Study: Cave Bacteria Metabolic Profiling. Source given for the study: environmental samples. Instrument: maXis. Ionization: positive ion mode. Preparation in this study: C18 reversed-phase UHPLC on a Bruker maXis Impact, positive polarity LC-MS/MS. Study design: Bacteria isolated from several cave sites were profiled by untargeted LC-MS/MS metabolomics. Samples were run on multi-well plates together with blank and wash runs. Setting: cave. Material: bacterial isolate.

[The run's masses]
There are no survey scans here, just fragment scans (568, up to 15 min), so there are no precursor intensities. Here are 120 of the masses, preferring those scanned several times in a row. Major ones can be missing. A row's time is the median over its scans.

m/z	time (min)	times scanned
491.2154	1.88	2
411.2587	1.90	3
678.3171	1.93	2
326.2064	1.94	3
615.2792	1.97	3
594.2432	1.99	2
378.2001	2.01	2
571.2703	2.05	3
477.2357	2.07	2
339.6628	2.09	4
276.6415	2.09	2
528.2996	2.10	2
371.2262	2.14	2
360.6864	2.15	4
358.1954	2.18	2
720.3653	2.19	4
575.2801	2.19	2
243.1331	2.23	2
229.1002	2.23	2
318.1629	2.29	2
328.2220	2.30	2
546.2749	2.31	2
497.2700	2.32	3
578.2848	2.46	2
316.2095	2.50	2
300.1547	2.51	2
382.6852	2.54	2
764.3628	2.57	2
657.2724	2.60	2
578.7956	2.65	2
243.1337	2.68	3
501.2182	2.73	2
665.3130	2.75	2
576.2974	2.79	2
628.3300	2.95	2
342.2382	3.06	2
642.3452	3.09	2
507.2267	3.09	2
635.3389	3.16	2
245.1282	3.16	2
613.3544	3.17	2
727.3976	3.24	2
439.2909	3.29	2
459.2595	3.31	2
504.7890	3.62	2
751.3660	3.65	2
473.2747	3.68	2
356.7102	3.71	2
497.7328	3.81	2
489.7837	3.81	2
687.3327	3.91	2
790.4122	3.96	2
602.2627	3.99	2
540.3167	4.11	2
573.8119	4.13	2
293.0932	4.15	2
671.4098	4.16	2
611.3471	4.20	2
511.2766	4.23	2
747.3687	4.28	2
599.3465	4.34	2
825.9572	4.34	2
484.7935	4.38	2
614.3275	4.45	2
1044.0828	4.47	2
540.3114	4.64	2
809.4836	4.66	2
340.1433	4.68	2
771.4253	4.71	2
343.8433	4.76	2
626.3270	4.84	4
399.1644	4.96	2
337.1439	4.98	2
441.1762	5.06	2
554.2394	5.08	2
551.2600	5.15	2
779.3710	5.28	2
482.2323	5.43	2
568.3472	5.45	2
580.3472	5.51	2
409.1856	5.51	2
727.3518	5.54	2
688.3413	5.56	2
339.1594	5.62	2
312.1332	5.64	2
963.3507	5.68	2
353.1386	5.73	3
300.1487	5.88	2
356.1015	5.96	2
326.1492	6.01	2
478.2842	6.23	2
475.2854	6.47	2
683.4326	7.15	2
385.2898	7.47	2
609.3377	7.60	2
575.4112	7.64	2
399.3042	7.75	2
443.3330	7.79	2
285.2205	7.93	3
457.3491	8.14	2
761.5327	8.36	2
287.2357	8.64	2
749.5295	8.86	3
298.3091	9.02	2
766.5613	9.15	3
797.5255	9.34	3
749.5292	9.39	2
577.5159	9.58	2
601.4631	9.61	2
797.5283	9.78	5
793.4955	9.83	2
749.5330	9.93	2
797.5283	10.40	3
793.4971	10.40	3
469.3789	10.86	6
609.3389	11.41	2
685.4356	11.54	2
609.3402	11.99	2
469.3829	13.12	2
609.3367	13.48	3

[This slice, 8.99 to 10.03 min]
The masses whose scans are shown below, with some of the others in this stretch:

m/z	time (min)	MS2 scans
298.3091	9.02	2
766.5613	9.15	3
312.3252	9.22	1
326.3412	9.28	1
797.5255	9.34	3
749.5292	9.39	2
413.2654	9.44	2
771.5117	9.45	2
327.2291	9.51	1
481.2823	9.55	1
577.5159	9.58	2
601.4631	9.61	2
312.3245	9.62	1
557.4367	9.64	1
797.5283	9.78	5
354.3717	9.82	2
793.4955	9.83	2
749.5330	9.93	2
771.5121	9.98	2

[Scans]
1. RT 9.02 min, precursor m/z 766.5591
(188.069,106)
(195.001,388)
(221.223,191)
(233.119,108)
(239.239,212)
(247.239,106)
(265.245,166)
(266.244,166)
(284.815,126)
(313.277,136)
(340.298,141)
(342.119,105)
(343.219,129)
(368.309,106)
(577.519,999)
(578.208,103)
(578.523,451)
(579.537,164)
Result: The ion is C40H81NO10P+.
Assigned peaks: 233.119 C14H17O3+ | 239.239 C16H31O+ | 577.519 C37H69O4+ | 579.537 C37H71O4+

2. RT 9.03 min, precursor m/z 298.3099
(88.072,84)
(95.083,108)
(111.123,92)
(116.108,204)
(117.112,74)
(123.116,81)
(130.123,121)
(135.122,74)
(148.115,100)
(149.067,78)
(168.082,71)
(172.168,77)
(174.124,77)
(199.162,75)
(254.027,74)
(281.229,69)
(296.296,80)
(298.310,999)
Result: Ion formula probably C19H40NO+.

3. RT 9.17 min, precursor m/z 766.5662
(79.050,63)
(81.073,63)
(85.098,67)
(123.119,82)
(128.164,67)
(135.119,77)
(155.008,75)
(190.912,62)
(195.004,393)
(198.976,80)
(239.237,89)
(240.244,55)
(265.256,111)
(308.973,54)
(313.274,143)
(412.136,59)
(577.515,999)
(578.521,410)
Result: Ion formula probably C40H81NO10P+. Class: Glycerophospholipids.
Assigned peaks: 123.119 C9H15+ | 135.119 C10H15+ | 195.004 C5H8O6P+ | 239.237 C16H31O+ | 313.274 C19H37O3+

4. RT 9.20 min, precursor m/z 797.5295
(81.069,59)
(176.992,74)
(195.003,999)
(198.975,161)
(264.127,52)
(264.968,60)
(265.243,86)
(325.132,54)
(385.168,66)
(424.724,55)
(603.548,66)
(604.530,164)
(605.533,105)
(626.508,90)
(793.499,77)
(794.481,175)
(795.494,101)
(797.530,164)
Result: Ion formula probably C42H79NaO10P+.
Assigned peaks: 176.992 C3H7NaO5P+ | 797.530 C42H79NaO10P+ (precursor)

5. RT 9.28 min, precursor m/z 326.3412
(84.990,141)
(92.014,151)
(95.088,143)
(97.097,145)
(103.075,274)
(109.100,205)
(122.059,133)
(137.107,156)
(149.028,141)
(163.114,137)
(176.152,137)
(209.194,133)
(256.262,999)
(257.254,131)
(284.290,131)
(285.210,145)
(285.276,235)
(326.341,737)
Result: Ion formula probably C21H44NO+. Some main peaks are unassigned, so the spectrum may be mixed.

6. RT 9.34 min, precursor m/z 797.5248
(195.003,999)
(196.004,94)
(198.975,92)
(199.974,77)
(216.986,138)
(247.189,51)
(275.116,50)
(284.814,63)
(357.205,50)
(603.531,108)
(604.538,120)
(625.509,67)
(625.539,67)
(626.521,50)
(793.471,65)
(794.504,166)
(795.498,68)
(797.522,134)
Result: Ion formula probably C42H79NaO10P+.
Assigned peaks: 198.975 C5H5NaO5P+ | 216.986 C5H7NaO6P+ | 247.189 C13H27O4+ | 797.522 C42H79NaO10P+ (precursor)

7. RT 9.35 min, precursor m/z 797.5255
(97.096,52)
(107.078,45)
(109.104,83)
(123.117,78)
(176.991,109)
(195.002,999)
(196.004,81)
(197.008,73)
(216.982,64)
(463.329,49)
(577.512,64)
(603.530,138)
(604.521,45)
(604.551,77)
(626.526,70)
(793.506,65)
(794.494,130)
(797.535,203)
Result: Ion formula probably C42H79NaO10P+.
Assigned peaks: 123.117 C9H15+ | 195.002 C3H9NaO6P+ | 797.535 C42H79NaO10P+ (precursor)

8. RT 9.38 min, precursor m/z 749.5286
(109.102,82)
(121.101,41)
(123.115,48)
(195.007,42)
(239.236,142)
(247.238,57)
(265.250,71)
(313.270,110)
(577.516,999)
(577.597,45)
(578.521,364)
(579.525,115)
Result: Ion formula probably C40H78O10P+.
Assigned peaks: 109.102 C8H13+ | 121.101 C9H13+ | 123.115 C9H15+ | 239.236 C16H31O+ | 265.250 C18H33O+ | 313.270 C19H37O3+

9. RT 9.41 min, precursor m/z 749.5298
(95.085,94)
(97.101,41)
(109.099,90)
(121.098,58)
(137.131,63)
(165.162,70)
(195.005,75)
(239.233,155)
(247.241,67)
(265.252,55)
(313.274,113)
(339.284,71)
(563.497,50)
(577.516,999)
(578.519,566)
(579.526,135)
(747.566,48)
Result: Ion formula probably C40H78O10P+.
Assigned peaks: 95.085 C7H11+ | 97.101 C7H13+ | 137.131 C10H17+ | 165.162 C12H21+ | 195.005 C5H8O6P+ | 247.241 C18H31+ | 265.252 C18H33O+ | 313.274 C19H37O3+

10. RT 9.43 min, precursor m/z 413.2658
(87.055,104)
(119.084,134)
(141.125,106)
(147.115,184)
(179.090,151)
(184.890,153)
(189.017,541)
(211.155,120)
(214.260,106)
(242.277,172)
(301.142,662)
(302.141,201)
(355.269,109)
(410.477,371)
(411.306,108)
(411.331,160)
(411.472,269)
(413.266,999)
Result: Ion formula probably C24H38NaO4+.

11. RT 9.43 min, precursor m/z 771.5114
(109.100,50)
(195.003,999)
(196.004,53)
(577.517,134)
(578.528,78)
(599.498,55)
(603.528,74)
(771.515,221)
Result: C40H77NaO10P+; most likely C40H77O10P as [M+Na]+. No structure assigned.
Assigned peaks: 195.003 C3H9NaO6P+ | 771.515 C40H77NaO10P+ (precursor)

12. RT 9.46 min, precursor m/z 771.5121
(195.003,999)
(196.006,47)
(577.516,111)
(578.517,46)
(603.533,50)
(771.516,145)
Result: C40H77NaO10P+; most likely C40H77O10P as [M+Na]+. No structure assigned. Class: Glycerophospholipids.
Assigned peaks: 195.003 C3H9NaO6P+ | 771.516 C40H77NaO10P+ (precursor)

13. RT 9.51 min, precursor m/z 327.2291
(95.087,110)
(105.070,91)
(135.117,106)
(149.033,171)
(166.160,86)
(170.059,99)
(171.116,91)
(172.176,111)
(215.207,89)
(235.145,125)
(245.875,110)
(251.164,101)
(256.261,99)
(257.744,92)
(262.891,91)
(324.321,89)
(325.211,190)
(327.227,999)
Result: Ion formula probably C20H32NaO2+. This ion alone may not settle the call.

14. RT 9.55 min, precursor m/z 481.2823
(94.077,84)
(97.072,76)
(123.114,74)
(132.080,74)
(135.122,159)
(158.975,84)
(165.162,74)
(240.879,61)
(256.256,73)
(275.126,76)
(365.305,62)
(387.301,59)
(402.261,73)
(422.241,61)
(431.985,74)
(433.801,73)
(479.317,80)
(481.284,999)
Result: The ion is C28H43NaO3P+. This ion alone may not settle the call.

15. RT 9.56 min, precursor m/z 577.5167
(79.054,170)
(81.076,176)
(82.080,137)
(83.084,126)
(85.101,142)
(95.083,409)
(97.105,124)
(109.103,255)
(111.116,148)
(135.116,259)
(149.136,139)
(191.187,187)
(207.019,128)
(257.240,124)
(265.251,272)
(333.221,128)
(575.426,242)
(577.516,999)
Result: Ion formula probably C37H69O4+. This scan alone may not settle the call. Some main peaks are unassigned, so the spectrum may be mixed.

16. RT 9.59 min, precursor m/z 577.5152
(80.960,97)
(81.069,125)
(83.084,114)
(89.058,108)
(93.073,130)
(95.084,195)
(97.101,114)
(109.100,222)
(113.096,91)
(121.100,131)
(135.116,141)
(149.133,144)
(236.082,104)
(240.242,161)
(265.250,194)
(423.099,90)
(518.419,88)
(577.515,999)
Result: Ion formula probably C37H69O4+. This scan alone may not settle the call.
Assigned peaks: 81.069 C6H9+ | 83.084 C6H11+ | 95.084 C7H11+ | 97.101 C7H13+ | 109.100 C8H13+ | 113.096 C7H13O+ | 121.100 C9H13+ | 135.116 C10H15+ | 149.133 C11H17+ | 265.250 C18H33O+ | 577.515 C37H69O4+ (precursor)

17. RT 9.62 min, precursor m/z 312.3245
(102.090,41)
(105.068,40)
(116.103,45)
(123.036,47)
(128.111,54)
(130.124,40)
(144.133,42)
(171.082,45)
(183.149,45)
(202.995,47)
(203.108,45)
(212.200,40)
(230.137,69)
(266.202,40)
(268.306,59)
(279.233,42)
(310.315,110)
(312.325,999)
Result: Ion formula probably C20H42NO+. This scan alone may not settle the call.

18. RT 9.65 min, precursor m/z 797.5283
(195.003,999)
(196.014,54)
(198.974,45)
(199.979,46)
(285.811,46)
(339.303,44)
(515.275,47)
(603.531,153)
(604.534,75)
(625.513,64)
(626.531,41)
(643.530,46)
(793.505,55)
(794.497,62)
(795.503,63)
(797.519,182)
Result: C42H79NaO10P+; most likely C42H79O10P as [M+Na]+. No structure assigned.
Assigned peaks: 195.003 C3H9NaO6P+

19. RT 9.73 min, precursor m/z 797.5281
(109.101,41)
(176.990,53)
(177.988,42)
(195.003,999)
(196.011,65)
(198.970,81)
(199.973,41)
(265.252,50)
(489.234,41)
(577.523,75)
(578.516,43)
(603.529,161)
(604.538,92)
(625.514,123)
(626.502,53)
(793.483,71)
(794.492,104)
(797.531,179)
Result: Ion formula probably C42H79NaO10P+.
Assigned peaks: 109.101 C8H13+ | 195.003 C3H9NaO6P+ | 797.531 C42H79NaO10P+ (precursor)

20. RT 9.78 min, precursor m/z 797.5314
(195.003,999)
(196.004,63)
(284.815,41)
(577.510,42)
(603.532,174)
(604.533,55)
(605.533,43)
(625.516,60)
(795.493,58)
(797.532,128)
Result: Ion formula probably C42H79NaO10P+.
Assigned peaks: 195.003 C3H9NaO6P+ | 797.532 C42H79NaO10P+ (precursor)

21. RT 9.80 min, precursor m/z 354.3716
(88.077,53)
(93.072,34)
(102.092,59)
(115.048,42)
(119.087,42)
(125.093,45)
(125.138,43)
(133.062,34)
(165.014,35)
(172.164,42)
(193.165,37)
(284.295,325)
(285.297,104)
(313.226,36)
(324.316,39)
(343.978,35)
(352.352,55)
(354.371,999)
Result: C23H48NO+; most likely C23H47NO as [M+H]+. No structure assigned.

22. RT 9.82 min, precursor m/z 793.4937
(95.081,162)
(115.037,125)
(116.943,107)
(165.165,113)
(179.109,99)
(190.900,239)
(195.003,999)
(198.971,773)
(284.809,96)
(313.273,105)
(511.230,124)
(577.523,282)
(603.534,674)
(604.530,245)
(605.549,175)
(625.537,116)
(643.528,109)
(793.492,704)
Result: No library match. No formula scored well. Small ions: 165.165 C12H21+.

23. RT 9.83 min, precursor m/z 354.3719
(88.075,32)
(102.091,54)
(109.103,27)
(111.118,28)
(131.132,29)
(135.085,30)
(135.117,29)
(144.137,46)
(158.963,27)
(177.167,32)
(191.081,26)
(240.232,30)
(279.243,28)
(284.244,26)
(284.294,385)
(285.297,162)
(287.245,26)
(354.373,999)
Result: C23H48NO+; most likely C23H47NO as [M+H]+. No structure assigned. Class: Fatty Acyls.
Assigned peaks: 88.075 C4H10NO+ | 102.091 C5H12NO+ | 109.103 C8H13+ | 111.118 C8H15+ | 135.117 C10H15+ | 144.137 C8H18NO+ | 240.232 C15H30NO+ | 284.294 C18H38NO+ loss of C5H10 | 354.373 C23H48NO+ (precursor)
Candidates for C23H47NO [M+H]+, with the chance of each: N-(3-methylbutyl)octadecanamide, CCCCCCCCCCCCCCCCCC(=O)NCCC(C)C (0.09) | amylamine-C18:0, CCCCCCCCCCCCCCCCCC(=O)NCCCCC (0.08) | none of these (0.83)

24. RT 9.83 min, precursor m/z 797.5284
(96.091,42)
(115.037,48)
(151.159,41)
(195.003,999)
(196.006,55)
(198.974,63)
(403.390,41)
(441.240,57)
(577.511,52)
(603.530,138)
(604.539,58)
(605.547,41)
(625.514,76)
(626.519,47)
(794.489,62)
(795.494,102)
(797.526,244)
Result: Ion formula probably C42H79NaO10P+.
Assigned peaks: 195.003 C3H9NaO6P+ | 797.526 C42H79NaO10P+ (precursor)

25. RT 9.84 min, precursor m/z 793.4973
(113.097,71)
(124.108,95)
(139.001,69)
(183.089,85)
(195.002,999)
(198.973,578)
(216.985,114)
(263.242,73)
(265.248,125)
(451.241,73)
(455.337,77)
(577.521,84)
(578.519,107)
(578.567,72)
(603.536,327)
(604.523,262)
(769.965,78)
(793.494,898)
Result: Ion formula probably C42H75NaO10P+.
Assigned peaks: 113.097 C7H13O+ | 195.002 C3H9NaO6P+ | 216.985 C5H7NaO6P+ | 265.248 C16H34NaO+ | 793.494 C42H75NaO10P+ (precursor)

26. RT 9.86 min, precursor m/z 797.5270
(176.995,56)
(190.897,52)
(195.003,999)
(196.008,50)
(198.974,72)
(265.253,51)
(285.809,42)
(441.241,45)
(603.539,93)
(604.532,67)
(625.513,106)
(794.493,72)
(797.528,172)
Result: Ion formula probably C42H79NaO10P+.
Assigned peaks: 195.003 C3H9NaO6P+ | 797.528 C42H79NaO10P+ (precursor)

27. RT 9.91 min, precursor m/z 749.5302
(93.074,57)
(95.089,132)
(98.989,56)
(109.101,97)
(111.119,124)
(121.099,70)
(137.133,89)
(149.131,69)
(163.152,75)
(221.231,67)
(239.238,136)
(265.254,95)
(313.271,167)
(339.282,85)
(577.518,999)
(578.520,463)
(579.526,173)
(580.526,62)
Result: C40H78O10P+; most likely C40H77O10P as [M+H]+. No structure assigned.
Assigned peaks: 109.101 C8H13+ | 137.133 C10H17+ | 149.131 C11H17+ | 239.238 C16H31O+ | 265.254 C18H33O+ | 313.271 C19H37O3+

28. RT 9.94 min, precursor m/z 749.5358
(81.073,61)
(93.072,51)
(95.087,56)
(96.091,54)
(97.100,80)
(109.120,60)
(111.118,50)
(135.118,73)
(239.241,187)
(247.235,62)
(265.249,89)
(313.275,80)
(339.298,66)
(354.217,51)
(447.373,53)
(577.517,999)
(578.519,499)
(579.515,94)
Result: C40H78O10P+; most likely C40H77O10P as [M+H]+. No structure assigned.
Assigned peaks: 95.087 C7H11+ | 97.100 C7H13+ | 111.118 C8H15+ | 135.118 C10H15+ | 313.275 C19H37O3+ | 447.373 C25H51O6+ | 579.515 C33H72O5P+

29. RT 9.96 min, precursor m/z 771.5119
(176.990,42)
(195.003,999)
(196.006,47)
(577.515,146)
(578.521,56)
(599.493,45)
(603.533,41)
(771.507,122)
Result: C40H77NaO10P+; most likely C40H77O10P as [M+Na]+. No structure assigned. Class: Glycerophospholipids.

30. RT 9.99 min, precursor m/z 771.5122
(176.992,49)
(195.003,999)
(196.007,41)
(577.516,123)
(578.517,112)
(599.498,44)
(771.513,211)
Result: C40H77NaO10P+; most likely C40H77O10P as [M+Na]+. No structure assigned.
Assigned peaks: 176.992 C3H7NaO5P+ | 195.003 C3H9NaO6P+ | 771.513 C40H77NaO10P+ (precursor)

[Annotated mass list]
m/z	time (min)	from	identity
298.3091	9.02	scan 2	tentatively C19H40NO+
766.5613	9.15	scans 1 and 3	C40H81NO10P+
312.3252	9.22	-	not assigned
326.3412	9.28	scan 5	tentatively C21H44NO+ (the spectrum may be mixed)
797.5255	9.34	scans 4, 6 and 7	tentatively C42H79NaO10P+
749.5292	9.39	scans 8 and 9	tentatively C40H78O10P+
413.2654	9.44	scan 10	tentatively C24H38NaO4+
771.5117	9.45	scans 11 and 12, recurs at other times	probably C40H77O10P [M+Na]+ (perhaps background, or a peak's tail)
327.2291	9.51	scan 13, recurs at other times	tentatively C20H32NaO2+ (perhaps background, or a peak's tail)
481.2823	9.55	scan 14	probably C28H43NaO3P+
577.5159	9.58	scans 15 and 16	tentatively C37H69O4+ (the spectrum may be mixed)
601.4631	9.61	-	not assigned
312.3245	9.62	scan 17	tentatively C20H42NO+
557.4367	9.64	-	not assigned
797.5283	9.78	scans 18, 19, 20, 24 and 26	probably C42H79O10P [M+Na]+
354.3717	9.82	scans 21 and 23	probably C23H47NO [M+H]+
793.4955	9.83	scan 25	tentatively C42H75NaO10P+
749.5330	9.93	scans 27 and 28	probably C40H77O10P [M+H]+
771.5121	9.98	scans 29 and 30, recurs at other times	probably C40H77O10P [M+Na]+ (perhaps background, or a peak's tail)